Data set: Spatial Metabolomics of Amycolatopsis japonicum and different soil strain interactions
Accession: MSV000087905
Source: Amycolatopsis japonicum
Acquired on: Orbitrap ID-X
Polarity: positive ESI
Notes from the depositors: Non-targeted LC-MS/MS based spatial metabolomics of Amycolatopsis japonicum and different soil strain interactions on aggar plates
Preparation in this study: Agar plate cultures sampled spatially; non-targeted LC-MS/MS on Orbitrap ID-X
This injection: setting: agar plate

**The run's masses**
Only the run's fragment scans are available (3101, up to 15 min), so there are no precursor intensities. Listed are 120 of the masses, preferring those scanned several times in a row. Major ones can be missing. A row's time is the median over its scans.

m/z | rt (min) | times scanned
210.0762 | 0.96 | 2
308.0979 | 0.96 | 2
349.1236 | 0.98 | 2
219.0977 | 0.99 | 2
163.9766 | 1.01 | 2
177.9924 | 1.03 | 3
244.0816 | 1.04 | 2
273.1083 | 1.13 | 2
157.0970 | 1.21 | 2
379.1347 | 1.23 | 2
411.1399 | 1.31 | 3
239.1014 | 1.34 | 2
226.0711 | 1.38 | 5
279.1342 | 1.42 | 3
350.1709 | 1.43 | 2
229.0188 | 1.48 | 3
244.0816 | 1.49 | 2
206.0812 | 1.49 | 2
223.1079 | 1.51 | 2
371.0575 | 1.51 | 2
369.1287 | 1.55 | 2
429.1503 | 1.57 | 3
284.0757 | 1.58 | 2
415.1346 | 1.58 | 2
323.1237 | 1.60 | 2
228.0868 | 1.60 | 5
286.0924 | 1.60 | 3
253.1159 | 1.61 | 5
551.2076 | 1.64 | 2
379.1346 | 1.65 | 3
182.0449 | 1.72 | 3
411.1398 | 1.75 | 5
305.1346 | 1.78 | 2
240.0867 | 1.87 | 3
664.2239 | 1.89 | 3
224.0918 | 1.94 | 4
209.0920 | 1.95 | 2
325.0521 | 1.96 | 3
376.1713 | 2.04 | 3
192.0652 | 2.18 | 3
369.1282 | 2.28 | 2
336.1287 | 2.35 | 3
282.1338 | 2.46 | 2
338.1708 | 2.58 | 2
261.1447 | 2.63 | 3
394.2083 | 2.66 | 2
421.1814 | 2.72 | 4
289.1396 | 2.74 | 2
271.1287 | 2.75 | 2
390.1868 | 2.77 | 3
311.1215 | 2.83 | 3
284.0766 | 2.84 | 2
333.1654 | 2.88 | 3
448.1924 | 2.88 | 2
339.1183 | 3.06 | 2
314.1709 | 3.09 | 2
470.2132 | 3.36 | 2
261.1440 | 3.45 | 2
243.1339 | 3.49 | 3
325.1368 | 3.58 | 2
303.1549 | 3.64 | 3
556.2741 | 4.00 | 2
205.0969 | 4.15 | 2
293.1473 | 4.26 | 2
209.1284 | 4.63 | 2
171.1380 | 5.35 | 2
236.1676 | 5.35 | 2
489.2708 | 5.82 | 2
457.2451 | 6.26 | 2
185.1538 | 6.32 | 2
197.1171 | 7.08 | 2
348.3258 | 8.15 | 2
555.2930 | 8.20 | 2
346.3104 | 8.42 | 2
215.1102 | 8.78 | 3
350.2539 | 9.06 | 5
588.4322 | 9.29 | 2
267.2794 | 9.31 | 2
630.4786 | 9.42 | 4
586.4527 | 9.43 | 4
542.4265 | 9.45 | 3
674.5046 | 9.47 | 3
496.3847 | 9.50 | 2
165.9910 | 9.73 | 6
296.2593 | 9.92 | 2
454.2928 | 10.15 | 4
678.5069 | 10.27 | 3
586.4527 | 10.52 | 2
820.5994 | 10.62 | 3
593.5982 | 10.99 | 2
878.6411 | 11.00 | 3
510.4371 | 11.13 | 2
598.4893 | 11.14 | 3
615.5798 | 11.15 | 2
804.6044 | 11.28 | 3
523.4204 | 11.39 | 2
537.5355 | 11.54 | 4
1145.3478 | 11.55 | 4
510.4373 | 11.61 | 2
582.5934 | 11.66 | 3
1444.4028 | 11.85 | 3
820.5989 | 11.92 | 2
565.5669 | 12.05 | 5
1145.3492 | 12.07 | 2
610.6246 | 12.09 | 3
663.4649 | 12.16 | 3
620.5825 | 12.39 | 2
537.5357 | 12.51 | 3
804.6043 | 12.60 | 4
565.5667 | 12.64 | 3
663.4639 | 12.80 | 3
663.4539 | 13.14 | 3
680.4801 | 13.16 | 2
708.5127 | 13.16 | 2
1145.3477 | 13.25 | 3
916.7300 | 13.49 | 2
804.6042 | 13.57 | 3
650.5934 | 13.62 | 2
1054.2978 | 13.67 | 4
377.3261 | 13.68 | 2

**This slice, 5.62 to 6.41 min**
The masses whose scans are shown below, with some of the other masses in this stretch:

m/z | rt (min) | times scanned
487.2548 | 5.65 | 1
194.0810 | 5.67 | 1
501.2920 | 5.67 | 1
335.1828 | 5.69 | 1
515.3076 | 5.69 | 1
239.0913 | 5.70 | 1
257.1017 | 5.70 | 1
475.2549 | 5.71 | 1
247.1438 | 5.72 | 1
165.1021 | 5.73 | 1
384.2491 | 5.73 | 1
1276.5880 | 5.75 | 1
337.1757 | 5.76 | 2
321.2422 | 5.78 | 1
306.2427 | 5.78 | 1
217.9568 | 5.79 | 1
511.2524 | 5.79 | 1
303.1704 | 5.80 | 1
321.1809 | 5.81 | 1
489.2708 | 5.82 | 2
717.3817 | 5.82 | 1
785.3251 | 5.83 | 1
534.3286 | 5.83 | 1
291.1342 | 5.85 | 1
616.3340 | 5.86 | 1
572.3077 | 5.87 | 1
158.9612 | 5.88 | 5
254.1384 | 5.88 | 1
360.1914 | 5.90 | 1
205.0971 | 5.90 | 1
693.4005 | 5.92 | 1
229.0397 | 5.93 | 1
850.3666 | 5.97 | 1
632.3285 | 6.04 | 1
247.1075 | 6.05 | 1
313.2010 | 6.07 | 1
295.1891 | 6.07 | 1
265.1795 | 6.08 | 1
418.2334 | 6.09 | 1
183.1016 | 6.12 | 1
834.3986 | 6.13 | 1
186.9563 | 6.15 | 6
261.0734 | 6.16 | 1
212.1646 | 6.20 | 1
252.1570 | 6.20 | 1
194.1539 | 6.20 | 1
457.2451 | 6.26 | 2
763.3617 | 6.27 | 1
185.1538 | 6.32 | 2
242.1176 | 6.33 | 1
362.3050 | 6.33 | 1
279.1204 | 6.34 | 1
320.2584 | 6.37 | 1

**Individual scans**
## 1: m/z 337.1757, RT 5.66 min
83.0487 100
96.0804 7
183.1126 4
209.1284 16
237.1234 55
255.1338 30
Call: C17H25N2O5+; most likely C17H24N2O5 as [M+H]+. No structure assigned.
Peak assignments:
83.0487 C5H7O+
96.0804 C6H10N+
183.1126 C9H15N2O2+ (C8H10O3 lost)
209.1284 C11H17N2O2+ (C6H8O3 lost)
237.1234 C12H17N2O3+ (C5H8O2 lost)
255.1338 C12H19N2O4+ (C5H6O lost)

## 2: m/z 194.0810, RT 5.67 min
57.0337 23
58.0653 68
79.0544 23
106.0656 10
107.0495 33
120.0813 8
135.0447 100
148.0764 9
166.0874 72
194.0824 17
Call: C10H12NO3+; most likely C10H11NO3 as [M+H]+. No structure assigned.
Peak assignments:
57.0337 C3H5O+ (C7H7NO2 lost)
58.0653 C3H8N+ (C7H4O3 lost)
79.0544 C6H7+ (C4H5NO3 lost)
106.0656 C7H8N+ (C3H4O3 lost)
107.0495 C7H7O+ (C3H5NO2 lost)
120.0813 C8H10N+ (C2H2O3 lost)
135.0447 C8H7O2+ (C2H5NO lost)
148.0764 C9H10NO+ (CH2O2 lost)
194.0824 C10H12NO3+ precursor
Candidates for C10H11NO3 [M+H]+, with the chance of each:
N-[(E)-2-(2,5-dihydroxyphenyl)ethenyl]-N-methylformamide, CN(C=O)C=Cc1cc(O)ccc1O 0.34
N-acetyl-alpha-phenylglycine, CC(=O)NC(C(=O)O)c1ccccc1 0.05
N-acetyldopamine quinone methide, CC(=O)NCC=C1C=CC(=O)C(O)=C1 0.04
none of these 0.57

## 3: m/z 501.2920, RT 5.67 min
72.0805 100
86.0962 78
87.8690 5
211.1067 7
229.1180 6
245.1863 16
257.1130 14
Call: Composition C23H41N4O8+; not identified further.
Peak assignments:
72.0805 C4H10N+
86.0962 C5H12N+
211.1067 C10H15N2O3+
229.1180 C10H17N2O4+
245.1863 C12H25N2O3+
257.1130 C11H17N2O5+

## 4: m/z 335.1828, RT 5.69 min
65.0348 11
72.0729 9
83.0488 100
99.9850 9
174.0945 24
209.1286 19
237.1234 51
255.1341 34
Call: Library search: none. No confident formula. Fragments with one fitting formula: 83.0488 C5H7O+.

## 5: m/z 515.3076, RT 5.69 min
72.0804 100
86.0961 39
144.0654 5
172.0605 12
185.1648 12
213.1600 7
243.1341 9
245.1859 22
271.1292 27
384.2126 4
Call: C24H43N4O8+; most likely C24H42N4O8 as [M+H]+. No structure assigned.
Peak assignments:
72.0804 C4H10N+
86.0961 C5H12N+
144.0654 C6H10NO3+
172.0605 C7H10NO4+
185.1648 C10H21N2O+
213.1600 C11H21N2O2+
243.1341 C11H19N2O4+
245.1859 C12H25N2O3+
271.1292 C12H19N2O5+
384.2126 C18H30N3O6+ (C6H13NO2 lost)
Candidates for C24H42N4O8 [M+H]+, with the chance of each:
CCC(=O)NC(CC(=O)O)C(=O)NC(C(=O)NC(C(=O)NC(C(=O)O)C(C)CC)C(C)CC)C(C)C (in silico) 0.10
CCC(=O)NC(CC(=O)O)C(=O)NC(C(=O)NC(C(=O)NC(C(=O)O)C(C)CC)C(C)C)C(C)CC (in silico) 0.03
none of these 0.87

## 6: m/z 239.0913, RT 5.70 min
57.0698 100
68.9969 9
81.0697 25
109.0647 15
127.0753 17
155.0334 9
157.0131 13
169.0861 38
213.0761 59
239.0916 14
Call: C12H15O5+; most likely C12H14O5 as [M+H]+. No structure assigned.
Peak assignments:
57.0698 C4H9+ (C8H6O5 lost)
68.9969 C3HO2+ (C9H14O3 lost)
81.0697 C6H9+ (C6H6O5 lost)
109.0647 C7H9O+ (C5H6O4 lost)
127.0753 C7H11O2+ (C5H4O3 lost)
155.0334 C7H7O4+ (C5H8O lost)
157.0131 C6H5O5+ (C6H10 lost)
169.0861 C9H13O3+ (C3H2O2 lost)
213.0761 C10H13O5+ (C2H2 lost)
239.0916 C12H15O5+ precursor

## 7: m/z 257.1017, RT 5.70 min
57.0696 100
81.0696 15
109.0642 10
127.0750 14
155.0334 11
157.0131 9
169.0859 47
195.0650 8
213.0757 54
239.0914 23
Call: C12H17O6+; most likely C12H16O6 as [M+H]+. No structure assigned.
Peak assignments:
57.0696 C4H9+
81.0696 C6H9+ (C6H8O6 lost)
109.0642 C7H9O+ (C5H8O5 lost)
127.0750 C7H11O2+ (C5H6O4 lost)
155.0334 C7H7O4+ (C5H10O2 lost)
157.0131 C6H5O5+ (C6H12O lost)
169.0859 C9H13O3+ (C3H4O3 lost)
195.0650 C10H11O4+ (C2H6O2 lost)
213.0757 C10H13O5+ (C2H4O lost)
239.0914 C12H15O5+ (H2O lost)

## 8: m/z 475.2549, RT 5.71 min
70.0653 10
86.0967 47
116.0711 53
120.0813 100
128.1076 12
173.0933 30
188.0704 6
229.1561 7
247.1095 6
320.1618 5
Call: C24H35N4O6+; most likely C24H34N4O6 as [M+H]+. No structure assigned.
Peak assignments:
70.0653 C4H8N+
86.0967 C5H12N+
116.0711 C5H10NO2+
120.0813 C8H10N+
128.1076 C7H14NO+
188.0704 C11H10NO2+

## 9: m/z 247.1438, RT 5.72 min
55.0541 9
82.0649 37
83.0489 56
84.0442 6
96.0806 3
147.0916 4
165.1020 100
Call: Composition C14H19N2O2+; not identified further.
Peak assignments:
55.0541 C4H7+ (C10H12N2O2 lost)
82.0649 C5H8N+ (C9H11NO2 lost)
83.0489 C5H7O+ (C9H12N2O lost)
84.0442 C4H6NO+ (C10H13NO lost)
165.1020 C9H13N2O+ (C5H6O lost)

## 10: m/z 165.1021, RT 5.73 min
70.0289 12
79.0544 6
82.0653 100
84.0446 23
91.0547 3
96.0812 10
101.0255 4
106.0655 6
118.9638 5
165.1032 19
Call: Composition C9H13N2O+; not identified further.
Peak assignments:
70.0289 C3H4NO+ (C6H9N lost)
79.0544 C6H7+ (C3H6N2O lost)
82.0653 C5H8N+ (C4H5NO lost)
84.0446 C4H6NO+ (C5H7N lost)
96.0812 C6H10N+ (C3H3NO lost)
106.0655 C7H8N+ (C2H5NO lost)
165.1032 C9H13N2O+ precursor

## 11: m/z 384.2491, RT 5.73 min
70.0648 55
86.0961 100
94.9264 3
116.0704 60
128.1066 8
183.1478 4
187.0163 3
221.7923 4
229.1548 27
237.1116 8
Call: C19H34N3O5+; most likely C19H33N3O5 as [M+H]+. No structure assigned.
Peak assignments:
70.0648 C4H8N+
86.0961 C5H12N+
116.0704 C5H10NO2+
128.1066 C7H14NO+
229.1548 C11H21N2O3+ (C8H13NO2 lost)
237.1116 C13H17O4+ (C6H17N3O lost)
Candidates for C19H33N3O5 [M+H]+, with the chance of each:
CCC(C)C(NC(C)=O)C(=O)NC(C(=O)N1CCCC1C(=O)O)C(C)CC (in silico) 0.06
CCC(C)C(NC(C)=O)C(=O)NC(CC(C)C)C(=O)N1CCCC1C(=O)O (in silico) 0.05
none of these 0.89

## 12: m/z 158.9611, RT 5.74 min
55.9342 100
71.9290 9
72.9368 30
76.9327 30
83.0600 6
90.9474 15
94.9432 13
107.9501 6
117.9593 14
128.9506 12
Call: Likely inorganic or metal-containing ion.

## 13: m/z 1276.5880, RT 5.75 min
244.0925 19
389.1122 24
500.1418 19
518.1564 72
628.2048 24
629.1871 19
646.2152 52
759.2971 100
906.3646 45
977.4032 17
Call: Ion formula probably C63H86N7O21+.
Peak assignments:
244.0925 C9H14N3O5+
389.1122 C22H17N2O5+

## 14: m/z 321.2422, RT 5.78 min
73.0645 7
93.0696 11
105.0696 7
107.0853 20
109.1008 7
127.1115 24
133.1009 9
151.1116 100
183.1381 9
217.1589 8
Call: Composition C20H33O3+; not identified further.
Peak assignments:
73.0645 C4H9O+
93.0696 C7H9+
105.0696 C8H9+
107.0853 C8H11+
109.1008 C8H13+
127.1115 C8H15O+ (C12H18O2 lost)
133.1009 C10H13+ (C10H20O3 lost)
151.1116 C10H15O+ (C10H18O2 lost)
183.1381 C11H19O2+ (C9H14O lost)
217.1589 C15H21O+ (C5H12O2 lost)

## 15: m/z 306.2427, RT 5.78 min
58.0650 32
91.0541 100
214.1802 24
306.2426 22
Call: C19H32NO2+; most likely C19H32NO2 as [M]+. No structure assigned.
Peak assignments:
58.0650 C3H8N+
91.0541 C7H7+
214.1802 C12H24NO2+ (C7H8 lost)
306.2426 C19H32NO2+ precursor
Candidates for C19H32NO2 [M]+, with the chance of each:
C[N+](C)(CCCCCCCCCC(=O)O)Cc1ccccc1 (in silico) 0.21
none of these 0.79

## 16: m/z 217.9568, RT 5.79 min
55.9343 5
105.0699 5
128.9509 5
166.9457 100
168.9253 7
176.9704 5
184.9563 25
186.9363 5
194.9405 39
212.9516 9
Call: Likely inorganic or metal-containing ion.

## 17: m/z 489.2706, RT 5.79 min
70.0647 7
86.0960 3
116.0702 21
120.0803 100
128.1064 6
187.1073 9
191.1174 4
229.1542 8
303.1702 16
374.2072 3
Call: C25H37N4O6+; most likely C25H36N4O6 as [M+H]+. No structure assigned.
Peak assignments:
70.0647 C4H8N+
116.0702 C5H10NO2+
120.0803 C8H10N+
128.1064 C7H14NO+
187.1073 C8H15N2O3+
191.1174 C11H15N2O+
229.1542 C11H21N2O3+
303.1702 C17H23N2O3+ (C8H14N2O3 lost)
Candidates for C25H36N4O6 [M+H]+, with the chance of each:
CC(=O)NC(CC(C)C)C(=O)NC(Cc1ccccc1)C(=O)NC(C)C(=O)N1CCCC1C(=O)O (in silico) 0.09
CCC(C)C(NC(C)=O)C(=O)NC(Cc1ccccc1)C(=O)NC(C)C(=O)N1CCCC1C(=O)O (in silico) 0.05
none of these 0.86

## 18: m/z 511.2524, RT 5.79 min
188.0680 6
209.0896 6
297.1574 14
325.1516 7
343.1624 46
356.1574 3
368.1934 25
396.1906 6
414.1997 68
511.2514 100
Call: Appears at about the same time as scan 17, and the two masses fit one molecule, C25H36N4O6, as [M+H]+ there and [M+Na]+ here. That would make the ion C25H36N4NaO6+.
Peak assignments:
188.0680 C9H11NNaO2+
209.0896 C8H14N2NaO3+
297.1574 C16H22N2NaO2+
325.1516 C17H22N2NaO3+ (C8H14N2O3 lost)
343.1624 C17H24N2NaO4+ (C8H12N2O2 lost)
356.1574 C17H23N3NaO4+ (C8H13NO2 lost)
368.1934 C19H27N3NaO3+ (C6H9NO3 lost)
396.1906 C22H26N3O4+
414.1997 C20H29N3NaO5+ (C5H7NO lost)
511.2514 C25H36N4NaO6+ precursor

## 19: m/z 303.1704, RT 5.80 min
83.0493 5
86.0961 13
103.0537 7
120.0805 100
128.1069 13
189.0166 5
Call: Ion formula probably C17H23N2O3+.
Peak assignments:
83.0493 C5H7O+
86.0961 C5H12N+
103.0537 C8H7+
120.0805 C8H10N+ (C9H13NO3 lost)
128.1069 C7H14NO+ (C10H9NO2 lost)

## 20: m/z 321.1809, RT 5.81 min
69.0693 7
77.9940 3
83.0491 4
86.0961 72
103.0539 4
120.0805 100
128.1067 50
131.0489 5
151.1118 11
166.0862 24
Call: C17H25N2O4+; most likely C17H24N2O4 as [M+H]+. No structure assigned.
Peak assignments:
69.0693 C5H9+
86.0961 C5H12N+
120.0805 C8H10N+
128.1067 C7H14NO+ (C10H11NO3 lost)
131.0489 C9H7O+ (C8H18N2O3 lost)
151.1118 C10H15O+ (C7H10N2O3 lost)
166.0862 C9H12NO2+ (C8H13NO2 lost)
Candidates for C17H24N2O4 [M+H]+, with the chance of each:
CC(=O)NC(CC(C)C)C(=O)NC(Cc1ccccc1)C(=O)O 0.20
CCC(C)C(NC(C)=O)C(=O)NC(Cc1ccccc1)C(=O)O (in silico) 0.16
none of these 0.64

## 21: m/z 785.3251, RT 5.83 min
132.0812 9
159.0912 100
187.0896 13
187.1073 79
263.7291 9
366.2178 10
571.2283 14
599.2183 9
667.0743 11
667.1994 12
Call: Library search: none. No confident formula. Fragments with one fitting formula: 159.0912 C10H11N2+, 132.0812 C9H10N+. Often a marker: 159.0912 (tryptophan immonium); isomers are possible.

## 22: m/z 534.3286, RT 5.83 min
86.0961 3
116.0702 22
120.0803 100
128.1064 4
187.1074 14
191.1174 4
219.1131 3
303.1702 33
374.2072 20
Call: Ion formula probably C27H44N5O6+. Another ion of the same compound would help confirm this.
Peak assignments:
116.0702 C5H10NO2+
120.0803 C8H10N+
128.1064 C7H14NO+
187.1074 C8H15N2O3+
191.1174 C11H15N2O+
303.1702 C17H23N2O3+
374.2072 C20H28N3O4+ (C7H16N2O2 lost)

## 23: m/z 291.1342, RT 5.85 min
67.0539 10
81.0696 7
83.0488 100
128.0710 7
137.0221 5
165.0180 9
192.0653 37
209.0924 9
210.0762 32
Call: Ion formula probably C15H19N2O4+.
Peak assignments:
67.0539 C5H7+
81.0696 C6H9+
83.0488 C5H7O+
128.0710 C6H10NO2+ (C9H9NO2 lost)
165.0180 C8H5O4+ (C7H14N2 lost)
192.0653 C10H10NO3+ (C5H9NO lost)
209.0924 C10H13N2O3+ (C5H6O lost)
210.0762 C10H12NO4+ (C5H7N lost)

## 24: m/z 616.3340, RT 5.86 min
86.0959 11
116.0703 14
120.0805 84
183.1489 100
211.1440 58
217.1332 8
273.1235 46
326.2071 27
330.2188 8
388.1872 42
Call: Ion formula probably C31H46N5O8+.
Peak assignments:
86.0959 C5H12N+
116.0703 C5H10NO2+
120.0805 C8H10N+
183.1489 C10H19N2O+
211.1440 C11H19N2O2+
217.1332 C13H17N2O+
273.1235 C15H17N2O3+
326.2071 C16H28N3O4+

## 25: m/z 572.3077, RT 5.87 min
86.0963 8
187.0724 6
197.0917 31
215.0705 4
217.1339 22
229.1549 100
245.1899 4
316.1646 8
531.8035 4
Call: C29H42N5O7+; most likely C29H41N5O7 as [M+H]+. No structure assigned.
Peak assignments:
86.0963 C5H12N+
197.0917 C9H13N2O3+
217.1339 C13H17N2O+
229.1549 C11H21N2O3+
316.1646 C17H22N3O3+

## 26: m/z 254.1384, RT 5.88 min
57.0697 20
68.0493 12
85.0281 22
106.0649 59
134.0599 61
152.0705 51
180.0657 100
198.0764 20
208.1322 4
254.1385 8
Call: C13H20NO4+; most likely C13H19NO4 as [M+H]+. No structure assigned. Class: Carboxylic acids and derivatives.
Peak assignments:
57.0697 C4H9+ (C9H11NO4 lost)
68.0493 C4H6N+ (C9H14O4 lost)
85.0281 C4H5O2+ (C9H15NO2 lost)
106.0649 C7H8N+ (C6H12O4 lost)
134.0599 C8H8NO+ (C5H12O3 lost)
152.0705 C8H10NO2+ (C5H10O2 lost)
180.0657 C9H10NO3+ (C4H10O lost)
198.0764 C9H12NO4+ (C4H8 lost)
208.1322 C12H18NO2+ (CH2O2 lost)
254.1385 C13H20NO4+ precursor

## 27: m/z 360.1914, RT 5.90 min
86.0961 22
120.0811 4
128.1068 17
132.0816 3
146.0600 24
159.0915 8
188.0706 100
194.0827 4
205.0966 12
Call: C19H26N3O4+; most likely C19H25N3O4 as [M+H]+. No structure assigned.
Peak assignments:
86.0961 C5H12N+
120.0811 C8H10N+
128.1068 C7H14NO+
146.0600 C9H8NO+
159.0915 C10H11N2+
188.0706 C11H10NO2+ (C8H16N2O2 lost)
205.0966 C11H13N2O2+ (C8H13NO2 lost)

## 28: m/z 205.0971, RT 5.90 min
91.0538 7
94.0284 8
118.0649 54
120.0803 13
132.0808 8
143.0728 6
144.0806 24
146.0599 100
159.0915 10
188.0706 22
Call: C11H13N2O2+; most likely C11H12N2O2 as [M+H]+. No structure assigned. Class: Indoles and derivatives.
Peak assignments:
91.0538 C7H7+ (C4H6N2O2 lost)
94.0284 C5H4NO+ (C6H9NO lost)
118.0649 C8H8N+ (C3H5NO2 lost)
120.0803 C8H10N+ (C3H3NO2 lost)
132.0808 C9H10N+ (C2H3NO2 lost)
144.0806 C10H10N+ (CH3NO2 lost)
146.0599 C9H8NO+ (C2H5NO lost)
159.0915 C10H11N2+ (CH2O2 lost)
188.0706 C11H10NO2+ (NH3 lost)

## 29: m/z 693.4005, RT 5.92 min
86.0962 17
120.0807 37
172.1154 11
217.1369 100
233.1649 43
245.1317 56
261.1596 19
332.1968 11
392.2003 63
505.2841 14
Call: C34H57N6O7S+; most likely C34H56N6O7S as [M+H]+. No structure assigned.
Peak assignments:
86.0962 C5H12N+
120.0807 C8H10N+
172.1154 C9H18NS+
217.1369 C10H21N2OS+
233.1649 C14H21N2O+
261.1596 C15H21N2O2+
332.1968 C18H26N3O3+
392.2003 C20H30N3O3S+
505.2841 C26H41N4O4S+ (C8H16N2O3 lost)

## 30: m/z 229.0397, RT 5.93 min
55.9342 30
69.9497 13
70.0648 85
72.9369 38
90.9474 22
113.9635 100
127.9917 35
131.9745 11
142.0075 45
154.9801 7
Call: Likely inorganic or metal-containing ion.

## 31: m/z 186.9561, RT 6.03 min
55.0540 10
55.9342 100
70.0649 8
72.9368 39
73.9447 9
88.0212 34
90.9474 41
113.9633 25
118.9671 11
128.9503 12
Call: Likely inorganic or metal-containing ion.

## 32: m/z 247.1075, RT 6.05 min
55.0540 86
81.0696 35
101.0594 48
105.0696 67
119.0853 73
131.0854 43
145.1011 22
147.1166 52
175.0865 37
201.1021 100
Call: C13H15N2O3+; most likely C13H14N2O3 as [M+H]+. No structure assigned.
Peak assignments:
55.0540 C4H7+ (C9H8N2O3 lost)
81.0696 C6H9+ (C7H6N2O3 lost)
101.0594 C5H9O2+ (C8H6N2O lost)
105.0696 C8H9+ (C5H6N2O3 lost)
119.0853 C9H11+ (C4H4N2O3 lost)
131.0854 C10H11+ (C3H4N2O3 lost)
145.1011 C11H13+ (C2H2N2O3 lost)
147.1166 C11H15+ (C2N2O3 lost)
175.0865 C10H11N2O+ (C3H4O2 lost)
201.1021 C12H13N2O+ (CH2O2 lost)

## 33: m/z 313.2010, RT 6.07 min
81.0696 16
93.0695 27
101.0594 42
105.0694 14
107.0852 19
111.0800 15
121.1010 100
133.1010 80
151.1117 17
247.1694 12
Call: Composition C17H29O5+; not identified further.
Peak assignments:
81.0696 C6H9+
93.0695 C7H9+
101.0594 C5H9O2+
105.0694 C8H9+
107.0852 C8H11+
111.0800 C7H11O+
121.1010 C9H13+ (C8H16O5 lost)
133.1010 C10H13+ (C7H16O5 lost)
151.1117 C10H15O+ (C7H14O4 lost)
247.1694 C16H23O2+

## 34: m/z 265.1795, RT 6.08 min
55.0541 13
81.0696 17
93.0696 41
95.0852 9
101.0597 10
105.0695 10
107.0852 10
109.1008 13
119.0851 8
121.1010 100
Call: Formula C16H24O3 ([M+H]+), rings plus double bonds: 5. No structure assigned.
Peak assignments:
55.0541 C4H7+
81.0696 C6H9+ (C10H16O3 lost)
93.0696 C7H9+ (C9H16O3 lost)
95.0852 C7H11+ (C9H14O3 lost)
101.0597 C5H9O2+ (C11H16O lost)
105.0695 C8H9+ (C8H16O3 lost)
107.0852 C8H11+ (C8H14O3 lost)
109.1008 C8H13+ (C8H12O3 lost)
119.0851 C9H11+ (C7H14O3 lost)
121.1010 C9H13+ (C7H12O3 lost)

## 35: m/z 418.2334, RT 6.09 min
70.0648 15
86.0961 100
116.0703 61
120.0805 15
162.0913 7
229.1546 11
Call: C22H32N3O5+; most likely C22H31N3O5 as [M+H]+. No structure assigned.
Peak assignments:
70.0648 C4H8N+
86.0961 C5H12N+
116.0703 C5H10NO2+
120.0805 C8H10N+
162.0913 C10H12NO+
229.1546 C11H21N2O3+ (C11H11NO2 lost)
Candidates for C22H31N3O5 [M+H]+, with the chance of each:
CC(=O)NC(Cc1ccccc1)C(=O)NC(CC(C)C)C(=O)N1CCCC1C(=O)O (in silico) 0.10
none of these 0.90

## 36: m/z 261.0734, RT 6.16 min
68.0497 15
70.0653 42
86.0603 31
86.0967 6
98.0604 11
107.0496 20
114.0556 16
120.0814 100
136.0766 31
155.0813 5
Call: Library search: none. No confident formula. Fragments with one fitting formula: 98.0604 C5H8NO+, 86.0967 C5H12N+, 86.0603 C4H8NO+, 70.0653 C4H8N+, 68.0497 C4H6N+. Often a marker: 70.0653 (proline immonium); isomers are possible.

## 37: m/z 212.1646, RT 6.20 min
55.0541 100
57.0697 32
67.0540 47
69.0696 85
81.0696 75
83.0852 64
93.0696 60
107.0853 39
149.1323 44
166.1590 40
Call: Composition C12H22NO2+; not identified further.
Peak assignments:
55.0541 C4H7+ (C8H15NO2 lost)
57.0697 C4H9+ (C8H13NO2 lost)
67.0540 C5H7+ (C7H15NO2 lost)
69.0696 C5H9+ (C7H13NO2 lost)
81.0696 C6H9+ (C6H13NO2 lost)
83.0852 C6H11+ (C6H11NO2 lost)
93.0696 C7H9+ (C5H13NO2 lost)
107.0853 C8H11+ (C4H11NO2 lost)
149.1323 C11H17+ (CH5NO2 lost)
166.1590 C11H20N+ (CH2O2 lost)
Candidates, with the chance of each:
12-amino-12-oxododecanoic acid, NC(=O)CCCCCCCCCCC(=O)O as [M+H-H2O]+ (in silico) 0.06
azacyclotridecane-2,13-dione, O=C1CCCCCCCCCCC(=O)N1 as [M+H]+ 0.06
none of these 0.88

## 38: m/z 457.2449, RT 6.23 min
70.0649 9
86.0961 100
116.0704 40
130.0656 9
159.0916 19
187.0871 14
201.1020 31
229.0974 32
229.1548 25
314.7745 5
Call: C24H33N4O5+; most likely C24H32N4O5 as [M+H]+. No structure assigned. This scan alone may not settle the call.
Peak assignments:
70.0649 C4H8N+
86.0961 C5H12N+
116.0704 C5H10NO2+
130.0656 C9H8N+
159.0916 C10H11N2+
187.0871 C11H11N2O+
201.1020 C12H13N2O+
229.0974 C13H13N2O2+
229.1548 C11H21N2O3+

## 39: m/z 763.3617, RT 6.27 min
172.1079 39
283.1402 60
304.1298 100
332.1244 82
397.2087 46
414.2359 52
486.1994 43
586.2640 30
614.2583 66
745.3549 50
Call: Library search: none. No confident formula. Fragments with one fitting formula: 172.1079 C7H14N3O2+.

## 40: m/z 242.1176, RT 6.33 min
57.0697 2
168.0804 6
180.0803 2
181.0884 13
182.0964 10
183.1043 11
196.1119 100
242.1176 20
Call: C15H16NO2+; most likely C15H15NO2 as [M+H]+. No structure assigned.
Peak assignments:
168.0804 C12H10N+ (C3H6O2 lost)
181.0884 C13H11N+•
182.0964 C13H12N+ (C2H4O2 lost)
183.1043 C13H13N+•
196.1119 C14H14N+ (CH2O2 lost)
242.1176 C15H16NO2+ precursor

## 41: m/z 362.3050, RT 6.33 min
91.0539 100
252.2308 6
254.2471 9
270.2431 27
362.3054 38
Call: [M]+ of C23H40NO2; probably C[N+](C)(CCCCCCCCCCCCCC(=O)O)Cc1ccccc1 or a near isomer.
Peak assignments:
91.0539 C7H7+
254.2471 C16H32NO+ (C7H8O lost)
270.2431 C16H32NO2+ (C7H8 lost)
362.3054 C23H40NO2+ precursor

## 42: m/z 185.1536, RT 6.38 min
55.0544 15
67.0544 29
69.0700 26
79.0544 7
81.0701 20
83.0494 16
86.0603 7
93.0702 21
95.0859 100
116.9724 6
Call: C11H21O2+; most likely C11H20O2 as [M+H]+. No structure assigned.
Peak assignments:
55.0544 C4H7+ (C7H14O2 lost)
67.0544 C5H7+ (C6H14O2 lost)
69.0700 C5H9+ (C6H12O2 lost)
79.0544 C6H7+
81.0701 C6H9+ (C5H12O2 lost)
83.0494 C5H7O+ (C6H14O lost)
93.0702 C7H9+
95.0859 C7H11+ (C4H10O2 lost)

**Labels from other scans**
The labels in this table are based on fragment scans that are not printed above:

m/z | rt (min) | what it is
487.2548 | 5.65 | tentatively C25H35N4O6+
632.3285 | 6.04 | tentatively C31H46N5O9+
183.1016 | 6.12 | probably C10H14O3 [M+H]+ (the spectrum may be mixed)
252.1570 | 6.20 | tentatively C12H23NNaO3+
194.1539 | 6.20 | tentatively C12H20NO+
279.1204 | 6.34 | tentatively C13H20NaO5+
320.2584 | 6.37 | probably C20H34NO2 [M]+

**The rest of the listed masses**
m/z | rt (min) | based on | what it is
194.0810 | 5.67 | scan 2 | probably C10H11NO3 [M+H]+
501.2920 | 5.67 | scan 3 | C23H41N4O8+
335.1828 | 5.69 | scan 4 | unknown
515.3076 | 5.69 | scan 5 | probably C24H42N4O8 [M+H]+
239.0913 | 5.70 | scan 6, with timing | probably [M+H-H2O]+ of the molecule that gives 257.1017 (C12H16O6)
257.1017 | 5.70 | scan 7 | probably C12H16O6 [M+H]+
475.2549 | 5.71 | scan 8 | probably C24H34N4O6 [M+H]+
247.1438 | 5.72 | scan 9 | C14H19N2O2+
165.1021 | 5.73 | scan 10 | C9H13N2O+
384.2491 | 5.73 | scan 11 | probably C19H33N3O5 [M+H]+
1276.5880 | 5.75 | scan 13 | tentatively C63H86N7O21+
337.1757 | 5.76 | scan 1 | probably C17H24N2O5 [M+H]+
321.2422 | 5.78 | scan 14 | C20H33O3+
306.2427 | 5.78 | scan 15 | probably C19H32NO2 [M]+
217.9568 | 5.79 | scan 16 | probably an inorganic or metal-containing ion
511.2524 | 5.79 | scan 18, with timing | probably [M+Na]+ of the molecule that gives 489.2708 (C25H36N4O6)
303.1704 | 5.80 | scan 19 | tentatively C17H23N2O3+
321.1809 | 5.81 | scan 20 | probably C17H24N2O4 [M+H]+
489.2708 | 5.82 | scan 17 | probably C25H36N4O6 [M+H]+
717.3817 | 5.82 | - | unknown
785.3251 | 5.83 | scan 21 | unknown
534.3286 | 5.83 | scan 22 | tentatively C27H44N5O6+
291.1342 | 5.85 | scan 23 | tentatively C15H19N2O4+
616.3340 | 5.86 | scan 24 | tentatively C31H46N5O8+
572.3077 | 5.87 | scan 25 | probably C29H41N5O7 [M+H]+
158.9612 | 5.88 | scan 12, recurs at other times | probably an inorganic or metal-containing ion (perhaps background, or a peak's tail)
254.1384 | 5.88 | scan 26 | probably C13H19NO4 [M+H]+
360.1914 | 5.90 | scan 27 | probably C19H25N3O4 [M+H]+
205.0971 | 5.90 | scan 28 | probably C11H12N2O2 [M+H]+
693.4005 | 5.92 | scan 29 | probably C34H56N6O7S [M+H]+
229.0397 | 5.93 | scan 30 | probably an inorganic or metal-containing ion
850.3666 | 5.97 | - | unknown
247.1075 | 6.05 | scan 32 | probably C13H14N2O3 [M+H]+
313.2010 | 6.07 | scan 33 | C17H29O5+
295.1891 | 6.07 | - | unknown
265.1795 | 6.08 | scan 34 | probably C16H24O3 [M+H]+
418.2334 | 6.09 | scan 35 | probably C22H31N3O5 [M+H]+
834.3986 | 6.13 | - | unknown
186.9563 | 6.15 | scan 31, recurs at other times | probably an inorganic or metal-containing ion (perhaps background, or a peak's tail)
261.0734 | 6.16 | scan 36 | unknown
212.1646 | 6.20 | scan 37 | C12H22NO2+
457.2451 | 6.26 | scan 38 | probably C24H32N4O5 [M+H]+
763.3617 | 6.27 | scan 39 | unknown
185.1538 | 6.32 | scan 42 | probably C11H20O2 [M+H]+
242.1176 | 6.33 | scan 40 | probably C15H15NO2 [M+H]+
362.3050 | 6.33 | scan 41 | likely C[N+](C)(CCCCCCCCCCCCCC(=O)O)Cc1ccccc1 or an isomer, C23H40NO2 [M]+

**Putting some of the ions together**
- At 5.70 min, 2 masses probably come from one molecule, C12H16O6: 257.1017 [M+H]+ and 239.0913 [M+H-H2O]+.
- At 5.82 min, 2 masses probably come from one molecule, C25H36N4O6: 489.2708 [M+H]+ and 511.2524 [M+Na]+.